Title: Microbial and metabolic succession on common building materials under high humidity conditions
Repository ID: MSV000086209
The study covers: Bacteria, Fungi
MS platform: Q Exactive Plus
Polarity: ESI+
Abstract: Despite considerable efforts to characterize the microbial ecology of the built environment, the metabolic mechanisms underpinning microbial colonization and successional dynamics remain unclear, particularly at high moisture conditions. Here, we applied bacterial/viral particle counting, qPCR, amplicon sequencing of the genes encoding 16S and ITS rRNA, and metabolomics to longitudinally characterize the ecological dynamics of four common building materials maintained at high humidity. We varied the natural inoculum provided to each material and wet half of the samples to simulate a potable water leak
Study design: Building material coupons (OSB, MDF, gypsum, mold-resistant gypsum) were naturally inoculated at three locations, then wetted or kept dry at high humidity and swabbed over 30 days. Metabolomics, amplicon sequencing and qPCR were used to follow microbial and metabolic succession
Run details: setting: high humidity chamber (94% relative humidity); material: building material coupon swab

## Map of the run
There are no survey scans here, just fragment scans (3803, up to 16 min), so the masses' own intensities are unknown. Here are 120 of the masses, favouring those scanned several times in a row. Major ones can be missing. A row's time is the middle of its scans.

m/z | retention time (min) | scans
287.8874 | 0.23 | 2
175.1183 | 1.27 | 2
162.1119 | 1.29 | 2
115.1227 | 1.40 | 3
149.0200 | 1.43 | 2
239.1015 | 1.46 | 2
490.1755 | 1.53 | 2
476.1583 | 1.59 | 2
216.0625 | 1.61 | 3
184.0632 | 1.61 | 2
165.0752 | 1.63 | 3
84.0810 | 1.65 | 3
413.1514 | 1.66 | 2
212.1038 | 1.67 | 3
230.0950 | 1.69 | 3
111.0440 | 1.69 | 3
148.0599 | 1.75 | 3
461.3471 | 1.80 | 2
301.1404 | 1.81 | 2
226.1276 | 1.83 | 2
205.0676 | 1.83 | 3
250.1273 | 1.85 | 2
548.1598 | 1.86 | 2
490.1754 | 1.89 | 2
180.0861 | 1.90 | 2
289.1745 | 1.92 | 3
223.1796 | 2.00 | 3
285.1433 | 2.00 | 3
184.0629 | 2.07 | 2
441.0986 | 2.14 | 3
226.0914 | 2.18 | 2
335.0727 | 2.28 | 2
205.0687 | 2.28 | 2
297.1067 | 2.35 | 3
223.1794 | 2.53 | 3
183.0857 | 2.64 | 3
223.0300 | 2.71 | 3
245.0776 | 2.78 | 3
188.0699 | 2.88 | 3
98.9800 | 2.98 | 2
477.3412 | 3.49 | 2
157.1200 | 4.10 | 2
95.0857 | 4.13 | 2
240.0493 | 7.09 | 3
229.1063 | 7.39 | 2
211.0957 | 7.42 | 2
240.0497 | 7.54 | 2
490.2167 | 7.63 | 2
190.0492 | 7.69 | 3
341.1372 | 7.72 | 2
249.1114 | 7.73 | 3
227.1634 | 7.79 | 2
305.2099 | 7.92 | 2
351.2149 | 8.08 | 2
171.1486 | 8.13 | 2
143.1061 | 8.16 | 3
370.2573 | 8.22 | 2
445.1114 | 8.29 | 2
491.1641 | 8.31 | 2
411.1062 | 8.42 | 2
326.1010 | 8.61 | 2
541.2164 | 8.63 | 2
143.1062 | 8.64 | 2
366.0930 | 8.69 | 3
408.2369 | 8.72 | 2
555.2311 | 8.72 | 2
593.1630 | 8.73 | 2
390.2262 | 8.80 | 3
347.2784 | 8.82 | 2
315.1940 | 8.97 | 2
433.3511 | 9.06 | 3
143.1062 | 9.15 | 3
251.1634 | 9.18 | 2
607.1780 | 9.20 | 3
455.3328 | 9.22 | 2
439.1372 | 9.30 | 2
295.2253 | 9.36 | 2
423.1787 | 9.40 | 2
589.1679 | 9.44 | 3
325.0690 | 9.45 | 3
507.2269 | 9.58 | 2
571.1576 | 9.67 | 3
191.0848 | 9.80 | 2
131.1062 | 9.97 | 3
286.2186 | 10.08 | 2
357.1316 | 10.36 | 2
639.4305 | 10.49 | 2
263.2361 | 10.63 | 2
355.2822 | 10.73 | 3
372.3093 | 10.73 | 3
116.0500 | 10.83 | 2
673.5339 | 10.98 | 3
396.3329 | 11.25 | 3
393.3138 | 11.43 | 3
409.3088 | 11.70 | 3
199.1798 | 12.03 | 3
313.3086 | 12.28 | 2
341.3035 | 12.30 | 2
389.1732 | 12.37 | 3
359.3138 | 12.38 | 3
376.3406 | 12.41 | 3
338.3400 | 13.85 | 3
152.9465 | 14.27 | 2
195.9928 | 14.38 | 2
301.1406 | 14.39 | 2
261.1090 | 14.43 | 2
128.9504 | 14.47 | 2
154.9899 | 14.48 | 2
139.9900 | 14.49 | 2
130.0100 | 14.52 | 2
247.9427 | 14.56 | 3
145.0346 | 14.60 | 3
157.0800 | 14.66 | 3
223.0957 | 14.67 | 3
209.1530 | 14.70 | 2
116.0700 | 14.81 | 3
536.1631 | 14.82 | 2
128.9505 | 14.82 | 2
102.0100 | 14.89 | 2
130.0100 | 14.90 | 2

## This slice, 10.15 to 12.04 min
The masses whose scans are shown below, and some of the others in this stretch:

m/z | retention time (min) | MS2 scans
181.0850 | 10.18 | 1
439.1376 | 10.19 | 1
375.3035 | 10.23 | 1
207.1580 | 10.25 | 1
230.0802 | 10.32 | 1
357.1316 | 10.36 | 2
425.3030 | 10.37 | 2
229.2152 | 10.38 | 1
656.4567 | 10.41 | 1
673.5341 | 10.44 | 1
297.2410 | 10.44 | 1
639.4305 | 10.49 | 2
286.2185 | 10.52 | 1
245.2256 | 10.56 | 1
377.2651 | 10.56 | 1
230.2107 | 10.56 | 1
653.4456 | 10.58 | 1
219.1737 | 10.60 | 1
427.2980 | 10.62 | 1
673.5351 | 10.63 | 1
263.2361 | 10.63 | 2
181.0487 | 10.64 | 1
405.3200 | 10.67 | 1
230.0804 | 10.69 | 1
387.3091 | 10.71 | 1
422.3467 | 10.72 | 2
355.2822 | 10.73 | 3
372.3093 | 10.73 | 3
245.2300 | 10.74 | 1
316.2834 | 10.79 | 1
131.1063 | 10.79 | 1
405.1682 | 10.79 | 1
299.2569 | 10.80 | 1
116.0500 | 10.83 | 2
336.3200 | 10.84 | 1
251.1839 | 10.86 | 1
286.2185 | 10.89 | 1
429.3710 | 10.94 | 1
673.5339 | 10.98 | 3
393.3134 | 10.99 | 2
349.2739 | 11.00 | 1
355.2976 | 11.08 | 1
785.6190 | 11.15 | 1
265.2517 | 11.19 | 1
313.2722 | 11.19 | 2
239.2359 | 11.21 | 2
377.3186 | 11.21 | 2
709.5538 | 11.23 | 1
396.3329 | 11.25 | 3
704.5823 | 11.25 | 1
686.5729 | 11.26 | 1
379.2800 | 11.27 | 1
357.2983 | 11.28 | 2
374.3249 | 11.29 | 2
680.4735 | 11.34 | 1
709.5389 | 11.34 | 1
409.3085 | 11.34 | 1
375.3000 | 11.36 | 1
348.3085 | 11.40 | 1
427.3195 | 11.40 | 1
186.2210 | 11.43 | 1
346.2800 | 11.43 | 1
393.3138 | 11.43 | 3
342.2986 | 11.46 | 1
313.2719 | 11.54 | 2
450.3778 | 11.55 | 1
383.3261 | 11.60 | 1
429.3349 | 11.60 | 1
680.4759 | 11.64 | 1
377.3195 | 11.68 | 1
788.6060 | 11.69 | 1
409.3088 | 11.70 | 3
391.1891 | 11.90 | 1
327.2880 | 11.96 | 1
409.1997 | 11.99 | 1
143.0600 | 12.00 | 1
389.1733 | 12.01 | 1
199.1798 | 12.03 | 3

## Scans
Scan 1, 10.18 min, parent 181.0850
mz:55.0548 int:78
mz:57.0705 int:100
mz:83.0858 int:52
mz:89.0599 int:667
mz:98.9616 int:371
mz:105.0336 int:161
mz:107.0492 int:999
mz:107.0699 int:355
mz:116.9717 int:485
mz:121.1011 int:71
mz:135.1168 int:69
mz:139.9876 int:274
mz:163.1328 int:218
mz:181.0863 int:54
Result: C10H13O3+; most likely C10H12O3 as [M+H]+. No structure assigned.
Possible structures for C10H12O3 [M+H]+ (probability):
  Ethyl (R)-(-)-mandelate, CCOC(=O)C(O)c1ccccc1 34%
  2-Phenyl-1,3-dioxolane-4-methanol, OCC1COC(c2ccccc2)O1 15%
  2-Phenyl-1,3-dioxan-5-ol, OC1COC(c2ccccc2)OC1 15%
  something else 36%
Fragment ions:
  55.0548: C4H7+ (loss of C6H6O3)
  57.0705: C4H9+ (loss of C6H4O3)
  83.0858: C6H11+ (loss of C4H2O3)
  89.0599: C4H9O2+ (loss of C6H4O)
  105.0336: C7H5O+ (loss of C3H8O2)
  107.0492: C7H7O+ (loss of C3H6O2)
  181.0863: C10H13O3+ (precursor)

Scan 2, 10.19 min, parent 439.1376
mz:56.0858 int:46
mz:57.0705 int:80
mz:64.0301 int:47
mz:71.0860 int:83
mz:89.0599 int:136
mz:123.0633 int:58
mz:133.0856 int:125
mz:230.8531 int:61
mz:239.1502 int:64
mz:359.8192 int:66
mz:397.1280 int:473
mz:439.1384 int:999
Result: Precursor loses C2H2O to 397.1280. By mass alone: 89.0599 C4H9O2+, 71.0860 C5H11+, 57.0705 C4H9+. Formula: undetermined. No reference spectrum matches.

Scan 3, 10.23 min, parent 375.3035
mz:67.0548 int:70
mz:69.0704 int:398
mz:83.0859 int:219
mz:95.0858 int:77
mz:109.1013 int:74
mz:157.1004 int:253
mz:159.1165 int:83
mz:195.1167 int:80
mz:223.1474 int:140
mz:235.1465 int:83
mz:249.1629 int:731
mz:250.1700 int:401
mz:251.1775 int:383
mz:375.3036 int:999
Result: Composition C28H39+; not identified further.
Fragment ions:
  67.0548: C5H7+
  69.0704: C5H9+
  83.0859: C6H11+
  95.0858: C7H11+
  109.1013: C8H13+
  157.1004: C12H13+
  159.1165: C12H15+
  195.1167: C15H15+ (loss of C13H24)
  223.1474: C17H19+ (loss of C11H20)
  249.1629: C19H21+ (loss of C9H18)
  250.1700: C19H22+•
  375.3036: C28H39+ (precursor)

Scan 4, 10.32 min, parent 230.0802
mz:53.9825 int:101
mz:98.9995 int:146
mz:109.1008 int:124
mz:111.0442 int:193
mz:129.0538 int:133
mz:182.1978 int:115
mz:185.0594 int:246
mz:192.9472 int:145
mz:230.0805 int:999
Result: Tentative composition C13H12NO3+.

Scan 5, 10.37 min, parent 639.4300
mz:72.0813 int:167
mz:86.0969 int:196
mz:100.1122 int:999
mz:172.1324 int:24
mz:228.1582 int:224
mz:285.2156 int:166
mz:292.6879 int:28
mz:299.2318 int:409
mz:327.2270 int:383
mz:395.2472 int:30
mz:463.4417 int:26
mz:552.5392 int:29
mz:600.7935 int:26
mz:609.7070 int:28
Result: C33H59N4O8+; most likely C33H58N4O8 as [M+H]+. No structure assigned. Likely class: Peptidomimetics.
Fragment ions:
  72.0813: C4H10N+
  86.0969: C5H12N+
  100.1122: C6H14N+
  228.1582: C12H22NO3+
  285.2156: C15H29N2O3+
  299.2318: C16H31N2O3+
  327.2270: C17H31N2O4+

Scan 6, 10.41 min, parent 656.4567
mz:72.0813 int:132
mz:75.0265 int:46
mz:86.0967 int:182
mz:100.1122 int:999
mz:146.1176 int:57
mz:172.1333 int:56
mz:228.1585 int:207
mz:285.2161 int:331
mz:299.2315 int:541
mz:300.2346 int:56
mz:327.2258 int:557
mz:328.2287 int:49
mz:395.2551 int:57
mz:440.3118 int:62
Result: Comes out with scan 5, and together they fit one molecule, C33H58N4O8, as [M+H]+ there and [M+NH4]+ here. That would make the ion C33H62N5O8+.
Possible structures for C33H58N4O8 [M+NH4]+ (probability):
  CC(C)CC1NC(=O)C(C(C)C)NC(=O)CC(C)COC(=O)C(CC(C)C)N(C)C(=O)C(C(C)C)NC(=O)C(C(C)C)OC1=O 16%
  Sporidesmolide-I, CC(C)CC1N=C(O)C(C(C)C)N=C(O)C(C(C)C)OC(=O)C(CC(C)C)N(C)C(=O)C(C(C)C)N=C(O)C(C(C)C)OC1=O 7%
  something else 77%
Fragment ions:
  72.0813: C4H10N+
  86.0967: C5H12N+
  100.1122: C6H14N+
  146.1176: C7H16NO2+
  172.1333: C9H18NO2+
  228.1585: C12H22NO3+
  285.2161: C15H29N2O3+
  299.2315: C16H31N2O3+
  395.2551: C21H35N2O5+
  440.3118: C23H42N3O5+

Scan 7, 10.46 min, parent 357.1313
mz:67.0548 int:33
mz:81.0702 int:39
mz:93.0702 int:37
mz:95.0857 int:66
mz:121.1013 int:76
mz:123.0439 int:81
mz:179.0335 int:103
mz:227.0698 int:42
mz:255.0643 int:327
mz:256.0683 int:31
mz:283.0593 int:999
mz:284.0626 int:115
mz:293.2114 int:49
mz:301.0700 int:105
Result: C20H21O6+; most likely C20H20O6 as [M+H]+. No structure assigned.
Fragment ions:
  95.0857: C7H11+
  121.1013: C9H13+
  123.0439: C7H7O2+
  179.0335: C9H7O4+ (loss of C11H14O2)
  227.0698: C14H11O3+ (loss of C6H10O3)
  255.0643: C15H11O4+ (loss of C5H10O2)
  283.0593: C16H11O5+ (loss of C4H10O)
  301.0700: C16H13O6+ (loss of C4H8)

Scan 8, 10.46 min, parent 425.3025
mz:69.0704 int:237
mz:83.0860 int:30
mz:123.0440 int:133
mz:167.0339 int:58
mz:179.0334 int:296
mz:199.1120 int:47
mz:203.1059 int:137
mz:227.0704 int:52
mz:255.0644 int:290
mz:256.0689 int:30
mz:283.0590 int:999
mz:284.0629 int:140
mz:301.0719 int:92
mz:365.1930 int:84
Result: Tentative composition C28H41O3+. This scan alone may not settle the call. Much of the strong signal is not assigned to this ion.

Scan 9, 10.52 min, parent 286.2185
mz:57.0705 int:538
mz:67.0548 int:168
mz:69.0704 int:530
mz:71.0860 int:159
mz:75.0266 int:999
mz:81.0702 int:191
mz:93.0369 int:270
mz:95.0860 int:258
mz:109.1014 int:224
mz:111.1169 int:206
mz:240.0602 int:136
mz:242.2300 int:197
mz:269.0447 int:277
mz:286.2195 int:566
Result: Level 4: C16H32NOS+.
Fragment ions:
  57.0705: C4H9+
  67.0548: C5H7+
  69.0704: C5H9+
  71.0860: C5H11+
  75.0266: C3H7S+
  81.0702: C6H9+
  93.0369: C3H9OS+ (loss of C13H23N)
  95.0860: C7H11+ (loss of C9H21NOS)
  109.1014: C8H13+ (loss of C8H19NOS)
  111.1169: C8H15+ (loss of C8H17NOS)
  286.2195: C16H32NOS+ (precursor)

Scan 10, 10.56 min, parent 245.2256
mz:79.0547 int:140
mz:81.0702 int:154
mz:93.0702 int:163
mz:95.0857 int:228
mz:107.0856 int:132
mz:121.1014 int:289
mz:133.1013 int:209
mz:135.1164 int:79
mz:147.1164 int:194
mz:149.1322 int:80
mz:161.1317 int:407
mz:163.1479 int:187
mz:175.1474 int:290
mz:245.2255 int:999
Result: Composition C18H29+; not identified further.
Fragment ions:
  79.0547: C6H7+ (loss of C12H22)
  81.0702: C6H9+ (loss of C12H20)
  93.0702: C7H9+ (loss of C11H20)
  95.0857: C7H11+ (loss of C11H18)
  107.0856: C8H11+ (loss of C10H18)
  121.1014: C9H13+ (loss of C9H16)
  133.1013: C10H13+ (loss of C8H16)
  135.1164: C10H15+ (loss of C8H14)
  147.1164: C11H15+ (loss of C7H14)
  149.1322: C11H17+ (loss of C7H12)
  161.1317: C12H17+ (loss of C6H12)
  163.1479: C12H19+ (loss of C6H10)
  175.1474: C13H19+ (loss of C5H10)
  245.2255: C18H29+ (precursor)

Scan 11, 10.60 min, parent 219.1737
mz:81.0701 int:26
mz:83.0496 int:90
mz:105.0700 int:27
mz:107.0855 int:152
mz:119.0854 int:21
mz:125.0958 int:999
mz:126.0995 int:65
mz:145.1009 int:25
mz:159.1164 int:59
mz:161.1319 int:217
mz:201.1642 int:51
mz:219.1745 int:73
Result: C15H23O+; most likely C15H22O as [M+H]+. No structure assigned.
Possible structures for C15H22O [M+H]+ (probability):
  Curlone, C=C1C=CC(C(C)CC(=O)C=C(C)C)CC1 27%
  something else 73%
Fragment ions:
  83.0496: C5H7O+ (loss of C10H16)
  107.0855: C8H11+ (loss of C7H12O)
  125.0958: C8H13O+ (loss of C7H10)
  159.1164: C12H15+ (loss of C3H8O)
  161.1319: C12H17+ (loss of C3H6O)
  201.1642: C15H21+ (loss of H2O)
  219.1745: C15H23O+ (precursor)

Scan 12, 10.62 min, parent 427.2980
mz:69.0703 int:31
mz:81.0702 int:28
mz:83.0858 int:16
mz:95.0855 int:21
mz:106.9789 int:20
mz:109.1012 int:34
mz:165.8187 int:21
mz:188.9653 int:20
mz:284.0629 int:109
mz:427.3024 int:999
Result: By mass alone: 109.1012 C8H13+, 95.0855 C7H11+, 83.0858 C6H11+, 81.0702 C6H9+, 69.0703 C5H9+. Formula: undetermined. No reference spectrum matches.

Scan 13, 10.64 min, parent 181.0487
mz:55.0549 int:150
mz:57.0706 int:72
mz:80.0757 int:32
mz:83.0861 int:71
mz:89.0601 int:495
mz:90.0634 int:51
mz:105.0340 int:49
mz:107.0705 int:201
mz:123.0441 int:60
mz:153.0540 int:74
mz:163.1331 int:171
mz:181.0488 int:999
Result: Tentative composition C9H9O4+.

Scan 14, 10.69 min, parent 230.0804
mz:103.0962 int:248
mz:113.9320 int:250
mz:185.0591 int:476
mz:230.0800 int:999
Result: Tentative composition C13H12NO3+.

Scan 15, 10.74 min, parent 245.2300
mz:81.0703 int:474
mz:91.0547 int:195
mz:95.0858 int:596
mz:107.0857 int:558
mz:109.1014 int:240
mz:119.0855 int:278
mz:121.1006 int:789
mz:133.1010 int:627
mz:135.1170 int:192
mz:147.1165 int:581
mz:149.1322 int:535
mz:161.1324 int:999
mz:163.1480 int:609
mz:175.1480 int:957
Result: Formula: undetermined. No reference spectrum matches.

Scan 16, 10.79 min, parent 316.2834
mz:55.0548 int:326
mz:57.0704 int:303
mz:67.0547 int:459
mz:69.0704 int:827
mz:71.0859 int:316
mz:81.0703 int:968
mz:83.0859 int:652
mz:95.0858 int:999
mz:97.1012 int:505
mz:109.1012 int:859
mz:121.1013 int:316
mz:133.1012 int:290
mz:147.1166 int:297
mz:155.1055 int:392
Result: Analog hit: MG 18:2 | [M+NH4]+ | delta -56.0262 | -C3H4O. Likely C18H34O3, observed as [M+NH4]+. The scaffold is a hypothesis.
Fragment ions:
  55.0548: C4H7+
  71.0859: C5H11+
  81.0703: C6H9+
  83.0859: C6H11+
  95.0858: C7H11+
  97.1012: C7H13+
  109.1012: C8H13+
  121.1013: C9H13+
  133.1012: C10H13+
  147.1166: C11H15+

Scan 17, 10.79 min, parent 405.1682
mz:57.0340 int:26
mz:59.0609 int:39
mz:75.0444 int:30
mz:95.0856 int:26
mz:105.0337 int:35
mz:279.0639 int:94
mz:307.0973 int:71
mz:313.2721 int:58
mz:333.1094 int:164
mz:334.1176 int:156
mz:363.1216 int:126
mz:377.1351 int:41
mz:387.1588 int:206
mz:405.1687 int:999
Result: Composition C25H25O5+; not identified further.
Fragment ions:
  57.0340: C3H5O+
  75.0444: C3H7O2+
  95.0856: C7H11+
  105.0337: C7H5O+
  279.0639: C17H11O4+ (loss of C8H14O)
  307.0973: C19H15O4+ (loss of C6H10O)
  363.1216: C22H19O5+ (loss of C3H6)
  387.1588: C25H23O4+ (loss of H2O)
  405.1687: C25H25O5+ (precursor)

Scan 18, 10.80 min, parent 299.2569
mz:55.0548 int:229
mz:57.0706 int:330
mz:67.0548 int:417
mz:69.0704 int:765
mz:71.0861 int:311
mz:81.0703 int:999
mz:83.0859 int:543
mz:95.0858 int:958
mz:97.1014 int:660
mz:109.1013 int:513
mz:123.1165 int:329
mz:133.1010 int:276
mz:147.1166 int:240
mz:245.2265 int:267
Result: Comes out with scan 16, and together they fit one molecule, C18H34O3, as [M+NH4]+ there and [M+H]+ here. So this ion is probably C18H35O3+.
Fragment ions:
  55.0548: C4H7+
  57.0706: C4H9+
  67.0548: C5H7+
  69.0704: C5H9+
  71.0861: C5H11+
  81.0703: C6H9+
  83.0859: C6H11+
  95.0858: C7H11+
  97.1014: C7H13+
  109.1013: C8H13+ (loss of C10H22O3)
  123.1165: C9H15+ (loss of C9H20O3)
  133.1010: C10H13+
  147.1166: C11H15+
  245.2265: C18H29+ (loss of 3 H2O)

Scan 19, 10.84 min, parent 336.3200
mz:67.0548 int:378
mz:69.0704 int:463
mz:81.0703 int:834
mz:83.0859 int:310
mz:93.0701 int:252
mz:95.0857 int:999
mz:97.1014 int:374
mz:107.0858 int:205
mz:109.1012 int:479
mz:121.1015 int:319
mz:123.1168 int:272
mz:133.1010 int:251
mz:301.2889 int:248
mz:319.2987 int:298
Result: By mass alone: 133.1010 C10H13+, 123.1168 C9H15+, 121.1015 C9H13+, 109.1012 C8H13+, 107.0858 C8H11+, 97.1014 C7H13+, 95.0857 C7H11+, 93.0701 C7H9+, 83.0859 C6H11+, 81.0703 C6H9+, 69.0704 C5H9+, 67.0548 C5H7+. Formula: undetermined. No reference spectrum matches.

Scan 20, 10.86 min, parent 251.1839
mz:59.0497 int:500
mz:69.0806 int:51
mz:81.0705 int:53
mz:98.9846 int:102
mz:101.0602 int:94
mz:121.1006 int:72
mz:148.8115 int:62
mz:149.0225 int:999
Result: By mass alone: 121.1006 C9H13+, 81.0705 C6H9+, 59.0497 C3H7O+. Formula: undetermined. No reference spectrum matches.

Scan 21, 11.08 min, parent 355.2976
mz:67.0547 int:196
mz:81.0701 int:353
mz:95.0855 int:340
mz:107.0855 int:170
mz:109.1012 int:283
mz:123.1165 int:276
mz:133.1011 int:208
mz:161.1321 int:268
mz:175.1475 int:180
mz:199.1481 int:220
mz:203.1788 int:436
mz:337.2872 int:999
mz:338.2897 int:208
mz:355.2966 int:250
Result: Composition C25H39O+; not identified further.
Fragment ions:
  67.0547: C5H7+
  81.0701: C6H9+
  95.0855: C7H11+
  107.0855: C8H11+
  109.1012: C8H13+
  123.1165: C9H15+
  133.1011: C10H13+
  161.1321: C12H17+ (loss of C13H22O)
  175.1475: C13H19+ (loss of C12H20O)
  199.1481: C15H19+ (loss of C10H20O)
  203.1788: C15H23+ (loss of C10H16O)
  337.2872: C25H37+ (loss of H2O)
  355.2966: C25H39O+ (precursor)

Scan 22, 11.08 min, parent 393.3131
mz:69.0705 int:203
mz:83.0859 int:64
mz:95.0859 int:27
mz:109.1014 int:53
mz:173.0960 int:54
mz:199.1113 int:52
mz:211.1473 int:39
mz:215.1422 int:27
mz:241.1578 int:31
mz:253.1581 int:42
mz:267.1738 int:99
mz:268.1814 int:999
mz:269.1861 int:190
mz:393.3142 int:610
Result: Composition C28H41O+; not identified further.
Fragment ions:
  69.0705: C5H9+
  83.0859: C6H11+
  109.1014: C8H13+
  173.0960: C12H13O+
  199.1113: C14H15O+ (loss of C14H26)
  253.1581: C18H21O+ (loss of C10H20)
  267.1738: C19H23O+ (loss of C9H18)
  268.1814: C19H24O+•
  393.3142: C28H41O+ (precursor)

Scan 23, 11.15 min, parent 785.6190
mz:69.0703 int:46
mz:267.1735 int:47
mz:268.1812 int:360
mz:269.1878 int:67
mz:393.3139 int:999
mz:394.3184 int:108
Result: Tentative composition C56H81O2+. Likely class: Steroids and steroid derivatives.
Fragment ions:
  69.0703: C5H9+
  267.1735: C19H23O+
  268.1812: C19H24O+•
  393.3139: C28H41O+

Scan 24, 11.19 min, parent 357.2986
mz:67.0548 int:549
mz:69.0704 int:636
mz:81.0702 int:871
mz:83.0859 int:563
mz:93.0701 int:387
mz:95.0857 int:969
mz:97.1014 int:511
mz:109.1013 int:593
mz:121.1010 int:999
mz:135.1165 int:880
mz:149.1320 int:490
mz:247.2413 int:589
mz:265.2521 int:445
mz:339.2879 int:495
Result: Composition C21H41O4+; not identified further. Likely class: Glycerolipids.
Fragment ions:
  67.0548: C5H7+
  69.0704: C5H9+
  81.0702: C6H9+
  83.0859: C6H11+
  93.0701: C7H9+
  95.0857: C7H11+
  97.1014: C7H13+
  109.1013: C8H13+
  121.1010: C9H13+
  135.1165: C10H15+
  149.1320: C11H17+
  247.2413: C18H31+
  265.2521: C18H33O+ (loss of C3H8O3)
  339.2879: C21H39O3+ (loss of H2O)

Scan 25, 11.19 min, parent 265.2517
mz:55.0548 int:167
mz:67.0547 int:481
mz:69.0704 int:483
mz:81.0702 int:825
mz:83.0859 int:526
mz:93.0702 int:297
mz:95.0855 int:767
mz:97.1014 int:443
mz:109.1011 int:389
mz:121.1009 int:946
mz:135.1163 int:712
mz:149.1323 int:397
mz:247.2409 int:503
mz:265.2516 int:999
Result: Composition C18H33O+; not identified further. Likely class: Fatty Acyls.
Fragment ions:
  55.0548: C4H7+
  67.0547: C5H7+ (loss of C13H26O)
  69.0704: C5H9+ (loss of C13H24O)
  81.0702: C6H9+ (loss of C12H24O)
  83.0859: C6H11+ (loss of C12H22O)
  93.0702: C7H9+ (loss of C11H24O)
  95.0855: C7H11+ (loss of C11H22O)
  97.1014: C7H13+ (loss of C11H20O)
  109.1011: C8H13+ (loss of C10H20O)
  121.1009: C9H13+ (loss of C9H20O)
  135.1163: C10H15+ (loss of C8H18O)
  149.1323: C11H17+ (loss of C7H16O)
  247.2409: C18H31+ (loss of H2O)
  265.2516: C18H33O+ (precursor)

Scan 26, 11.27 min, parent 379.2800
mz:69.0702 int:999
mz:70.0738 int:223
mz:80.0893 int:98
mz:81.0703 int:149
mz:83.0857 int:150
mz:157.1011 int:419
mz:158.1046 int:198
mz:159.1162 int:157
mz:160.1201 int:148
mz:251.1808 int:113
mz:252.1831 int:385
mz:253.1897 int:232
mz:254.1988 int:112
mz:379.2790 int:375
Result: [M+Na]+ of MG 18:1, C21H40O4. This ion alone may not settle the call.
Fragment ions:
  69.0702: C5H9+
  81.0703: C6H9+
  83.0857: C6H11+
  157.1011: C12H13+
  159.1162: C12H15+
  379.2790: C21H40NaO4+ (precursor)

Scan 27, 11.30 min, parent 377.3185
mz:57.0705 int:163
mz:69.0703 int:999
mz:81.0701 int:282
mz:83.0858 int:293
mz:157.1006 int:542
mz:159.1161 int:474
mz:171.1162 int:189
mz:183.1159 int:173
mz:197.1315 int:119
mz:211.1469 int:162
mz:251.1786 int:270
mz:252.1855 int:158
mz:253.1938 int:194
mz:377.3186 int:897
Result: Composition C28H41+; not identified further.
Fragment ions:
  57.0705: C4H9+
  69.0703: C5H9+
  81.0701: C6H9+
  83.0858: C6H11+
  157.1006: C12H13+
  159.1161: C12H15+
  171.1162: C13H15+
  183.1159: C14H15+ (loss of C14H26)
  197.1315: C15H17+ (loss of C13H24)
  211.1469: C16H19+ (loss of C12H22)
  251.1786: C19H23+ (loss of C9H18)
  252.1855: C19H24+•
  253.1938: C19H25+ (loss of C9H16)
  377.3186: C28H41+ (precursor)

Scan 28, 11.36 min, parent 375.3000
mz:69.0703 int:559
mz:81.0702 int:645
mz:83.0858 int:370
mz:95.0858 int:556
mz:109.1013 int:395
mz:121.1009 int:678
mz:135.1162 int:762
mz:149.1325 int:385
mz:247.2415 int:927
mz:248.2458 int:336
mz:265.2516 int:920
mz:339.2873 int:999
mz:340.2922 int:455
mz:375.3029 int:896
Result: Candidate ion formulas, none certain: C21H44O3P+ 0.69. If right, neutral C21H43O3P, [M+H]+. Assuming C21H44O3P+: assigned product ions: 247.2415 C18H31+, 149.1325 C11H17+, 135.1162 C10H15+, 121.1009 C9H13+, 109.1013 C8H13+, 95.0858 C7H11+, 83.0858 C6H11+, 81.0702 C6H9+, 69.0703 C5H9+. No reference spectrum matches.

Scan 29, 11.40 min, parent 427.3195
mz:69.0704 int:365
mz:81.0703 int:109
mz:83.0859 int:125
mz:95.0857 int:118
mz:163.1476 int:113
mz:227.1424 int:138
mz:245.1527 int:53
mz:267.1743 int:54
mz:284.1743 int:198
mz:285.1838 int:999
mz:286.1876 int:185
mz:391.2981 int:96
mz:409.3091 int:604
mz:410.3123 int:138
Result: Composition C28H43O3+; not identified further. Likely class: Steroids and steroid derivatives.
Fragment ions:
  69.0704: C5H9+
  81.0703: C6H9+
  83.0859: C6H11+
  95.0857: C7H11+
  163.1476: C12H19+
  227.1424: C16H19O+
  245.1527: C16H21O2+ (loss of C12H22O)
  267.1743: C19H23O+ (loss of C9H20O2)
  285.1838: C19H25O2+ (loss of C9H18O)
  391.2981: C28H39O+ (loss of 2 H2O)
  409.3091: C28H41O2+ (loss of H2O)

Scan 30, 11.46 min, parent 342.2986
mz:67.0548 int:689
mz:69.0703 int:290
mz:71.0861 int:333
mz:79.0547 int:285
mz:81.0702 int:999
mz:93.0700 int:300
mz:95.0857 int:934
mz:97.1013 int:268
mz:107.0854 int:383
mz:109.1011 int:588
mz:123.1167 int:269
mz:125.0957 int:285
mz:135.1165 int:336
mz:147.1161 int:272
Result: C20H40NO3+; most likely C20H36O3 as [M+NH4]+. No structure assigned.
Fragment ions:
  67.0548: C5H7+
  69.0703: C5H9+
  71.0861: C5H11+
  79.0547: C6H7+
  81.0702: C6H9+
  93.0700: C7H9+
  95.0857: C7H11+
  97.1013: C7H13+
  107.0854: C8H11+
  109.1011: C8H13+
  123.1167: C9H15+
  125.0957: C8H13O+
  135.1165: C10H15+
  147.1161: C11H15+

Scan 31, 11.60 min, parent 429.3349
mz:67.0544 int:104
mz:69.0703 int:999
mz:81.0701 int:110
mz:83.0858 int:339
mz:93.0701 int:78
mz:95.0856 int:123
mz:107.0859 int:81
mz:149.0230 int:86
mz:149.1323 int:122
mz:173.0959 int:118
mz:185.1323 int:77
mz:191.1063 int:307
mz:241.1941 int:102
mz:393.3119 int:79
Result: Composition C28H45O3+; not identified further. Likely class: Steroids and steroid derivatives.
Fragment ions:
  67.0544: C5H7+
  69.0703: C5H9+
  81.0701: C6H9+
  83.0858: C6H11+
  93.0701: C7H9+
  95.0856: C7H11+
  107.0859: C8H11+
  149.0230: C8H5O3+
  149.1323: C11H17+
  173.0959: C12H13O+
  185.1323: C14H17+
  191.1063: C12H15O2+
  241.1941: C18H25+ (loss of C10H20O3)

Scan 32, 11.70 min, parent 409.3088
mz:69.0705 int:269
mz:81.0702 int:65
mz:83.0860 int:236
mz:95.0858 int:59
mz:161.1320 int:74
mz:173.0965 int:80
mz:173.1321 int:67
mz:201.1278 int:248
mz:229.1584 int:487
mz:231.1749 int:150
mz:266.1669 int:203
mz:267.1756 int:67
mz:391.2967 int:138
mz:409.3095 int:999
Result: Tentative composition C28H41O2+.
Fragment ions:
  69.0705: C5H9+
  81.0702: C6H9+
  83.0860: C6H11+
  95.0858: C7H11+
  161.1320: C12H17+
  173.0965: C12H13O+
  173.1321: C13H17+
  201.1278: C14H17O+
  229.1584: C16H21O+ (loss of C12H20O)
  231.1749: C16H23O+ (loss of C12H18O)
  266.1669: C19H22O+•
  267.1756: C19H23O+ (loss of C9H18O)
  409.3095: C28H41O2+ (precursor)

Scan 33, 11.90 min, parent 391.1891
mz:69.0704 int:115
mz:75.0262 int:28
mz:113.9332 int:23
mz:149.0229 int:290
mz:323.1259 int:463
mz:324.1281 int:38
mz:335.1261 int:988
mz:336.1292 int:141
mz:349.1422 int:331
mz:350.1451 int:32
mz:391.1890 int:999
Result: Tentative composition C25H27O4+.
Fragment ions:
  69.0704: C5H9+
  149.0229: C8H5O3+
  323.1259: C20H19O4+ (loss of C5H8)
  335.1261: C21H19O4+ (loss of C4H8)
  349.1422: C22H21O4+ (loss of C3H6)
  391.1890: C25H27O4+ (precursor)

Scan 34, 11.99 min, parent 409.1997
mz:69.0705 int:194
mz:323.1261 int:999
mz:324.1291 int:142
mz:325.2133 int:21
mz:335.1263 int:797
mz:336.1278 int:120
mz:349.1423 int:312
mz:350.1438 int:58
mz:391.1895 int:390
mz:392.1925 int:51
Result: Composition C25H29O5+; not identified further.
Fragment ions:
  69.0705: C5H9+
  323.1261: C20H19O4+ (loss of C5H10O)
  335.1263: C21H19O4+ (loss of C4H10O)
  349.1423: C22H21O4+ (loss of C3H8O)
  391.1895: C25H27O4+ (loss of H2O)

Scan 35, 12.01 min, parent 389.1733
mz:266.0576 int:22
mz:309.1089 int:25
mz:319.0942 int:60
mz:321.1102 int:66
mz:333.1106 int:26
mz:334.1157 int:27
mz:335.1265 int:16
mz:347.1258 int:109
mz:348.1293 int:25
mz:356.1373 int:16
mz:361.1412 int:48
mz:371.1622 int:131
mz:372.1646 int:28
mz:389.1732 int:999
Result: Composition C25H25O4+; not identified further.
Fragment ions:
  266.0576: C16H10O4+•
  321.1102: C20H17O4+ (loss of C5H8)
  333.1106: C21H17O4+ (loss of C4H8)
  335.1265: C21H19O4+ (loss of C4H6)
  347.1258: C22H19O4+ (loss of C3H6)
  361.1412: C23H21O4+ (loss of C2H4)
  371.1622: C25H23O3+ (loss of H2O)
  389.1732: C25H25O4+ (precursor)

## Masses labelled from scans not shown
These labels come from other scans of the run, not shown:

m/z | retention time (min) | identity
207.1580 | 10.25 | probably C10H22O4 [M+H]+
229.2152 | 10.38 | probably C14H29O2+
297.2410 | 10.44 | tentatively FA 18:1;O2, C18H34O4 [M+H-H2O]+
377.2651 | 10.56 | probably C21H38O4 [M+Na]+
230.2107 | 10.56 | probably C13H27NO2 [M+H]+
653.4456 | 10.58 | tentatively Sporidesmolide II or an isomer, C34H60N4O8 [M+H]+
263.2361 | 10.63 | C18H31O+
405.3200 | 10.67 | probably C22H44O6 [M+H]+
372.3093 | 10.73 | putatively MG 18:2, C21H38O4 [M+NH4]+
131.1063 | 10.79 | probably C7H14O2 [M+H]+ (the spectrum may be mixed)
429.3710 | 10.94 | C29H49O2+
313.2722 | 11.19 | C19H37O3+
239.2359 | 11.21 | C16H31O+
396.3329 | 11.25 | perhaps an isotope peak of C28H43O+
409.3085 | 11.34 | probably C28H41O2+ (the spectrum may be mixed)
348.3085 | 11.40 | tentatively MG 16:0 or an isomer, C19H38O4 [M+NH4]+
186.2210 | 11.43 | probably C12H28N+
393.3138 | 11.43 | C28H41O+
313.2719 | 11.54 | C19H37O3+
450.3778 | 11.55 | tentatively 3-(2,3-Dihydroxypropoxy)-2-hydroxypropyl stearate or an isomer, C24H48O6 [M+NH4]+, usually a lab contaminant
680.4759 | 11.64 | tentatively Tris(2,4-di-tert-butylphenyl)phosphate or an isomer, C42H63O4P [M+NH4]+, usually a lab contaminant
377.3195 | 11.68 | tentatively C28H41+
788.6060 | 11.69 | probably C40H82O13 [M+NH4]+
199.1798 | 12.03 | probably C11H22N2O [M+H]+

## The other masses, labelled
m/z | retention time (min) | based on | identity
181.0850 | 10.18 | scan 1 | probably C10H12O3 [M+H]+
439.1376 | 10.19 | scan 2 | unlabelled
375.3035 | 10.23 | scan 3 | C28H39+
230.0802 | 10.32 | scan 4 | tentatively C13H12NO3+
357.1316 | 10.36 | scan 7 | probably C20H20O6 [M+H]+
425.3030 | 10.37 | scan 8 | tentatively C28H41O3+ (the spectrum may be mixed)
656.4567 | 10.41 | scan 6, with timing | probably [M+NH4]+ of the molecule that gives 639.4305 (C33H58N4O8)
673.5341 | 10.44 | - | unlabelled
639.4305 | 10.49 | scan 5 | probably C33H58N4O8 [M+H]+
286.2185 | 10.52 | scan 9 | C16H32NOS+
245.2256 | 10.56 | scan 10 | C18H29+
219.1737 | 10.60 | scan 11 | probably C15H22O [M+H]+
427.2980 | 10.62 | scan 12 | unlabelled
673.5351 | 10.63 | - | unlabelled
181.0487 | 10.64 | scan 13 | tentatively C9H9O4+
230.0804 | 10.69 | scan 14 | tentatively C13H12NO3+
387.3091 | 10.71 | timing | probably [M+H-H2O]+ of the molecule that gives 405.3200 (C22H44O6)
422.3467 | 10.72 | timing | probably [M+NH4]+ of the molecule that gives 405.3200 (C22H44O6)
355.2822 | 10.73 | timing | probably [M+H]+ of the molecule that gives 372.3093 (putatively MG 18:2)
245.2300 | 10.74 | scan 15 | unlabelled
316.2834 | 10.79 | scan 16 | probably C18H34O3 [M+NH4]+
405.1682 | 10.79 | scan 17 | C25H25O5+
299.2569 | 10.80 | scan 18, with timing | probably [M+H]+ of the molecule that gives 316.2834 (C18H34O3)
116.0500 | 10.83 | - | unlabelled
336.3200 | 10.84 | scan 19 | unlabelled
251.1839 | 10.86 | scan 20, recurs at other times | unlabelled (perhaps background, or a peak's tail)
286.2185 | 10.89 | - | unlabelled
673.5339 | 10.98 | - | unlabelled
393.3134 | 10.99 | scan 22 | C28H41O+
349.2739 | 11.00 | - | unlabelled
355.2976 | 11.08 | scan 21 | C25H39O+
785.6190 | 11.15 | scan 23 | tentatively C56H81O2+
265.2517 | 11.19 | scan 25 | C18H33O+
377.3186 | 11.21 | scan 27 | C28H41+
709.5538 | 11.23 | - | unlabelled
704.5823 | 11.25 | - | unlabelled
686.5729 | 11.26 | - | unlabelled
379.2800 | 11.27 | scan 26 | likely MG 18:1, C21H40O4 [M+Na]+
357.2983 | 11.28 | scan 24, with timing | probably [M+H]+ of the molecule that gives 379.2800 (likely MG 18:1)
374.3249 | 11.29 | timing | probably [M+NH4]+ of the molecule that gives 379.2800 (likely MG 18:1)
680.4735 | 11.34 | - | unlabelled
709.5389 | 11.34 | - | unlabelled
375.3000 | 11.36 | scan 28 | unlabelled
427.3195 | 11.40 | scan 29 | C28H43O3+
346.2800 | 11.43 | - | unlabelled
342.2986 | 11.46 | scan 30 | probably C20H36O3 [M+NH4]+
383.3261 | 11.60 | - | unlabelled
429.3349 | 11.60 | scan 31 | C28H45O3+
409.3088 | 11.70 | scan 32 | tentatively C28H41O2+
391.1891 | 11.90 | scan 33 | tentatively C25H27O4+
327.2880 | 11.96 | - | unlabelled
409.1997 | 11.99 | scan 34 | C25H29O5+
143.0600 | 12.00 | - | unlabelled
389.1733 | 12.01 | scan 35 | C25H25O4+

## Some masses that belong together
- At 10.49 min, 2 masses probably come from one molecule, C33H58N4O8: 639.4305 [M+H]+ and 656.4567 [M+NH4]+.
- At 10.67 min, 3 masses probably come from one molecule, C22H44O6: 405.3200 [M+H]+, 422.3467 [M+NH4]+ and 387.3091 [M+H-H2O]+.
- At 10.73 min, 2 masses probably come from one molecule, putatively MG 18:2 (C21H38O4): 372.3093 [M+NH4]+ and 355.2822 [M+H]+.
- At 10.79 min, 2 masses probably come from one molecule, C18H34O3: 316.2834 [M+NH4]+ and 299.2569 [M+H]+.
- At 11.27 min, 3 masses probably come from one molecule, likely MG 18:1 (C21H40O4): 379.2800 [M+Na]+, 357.2983 [M+H]+ and 374.3249 [M+NH4]+.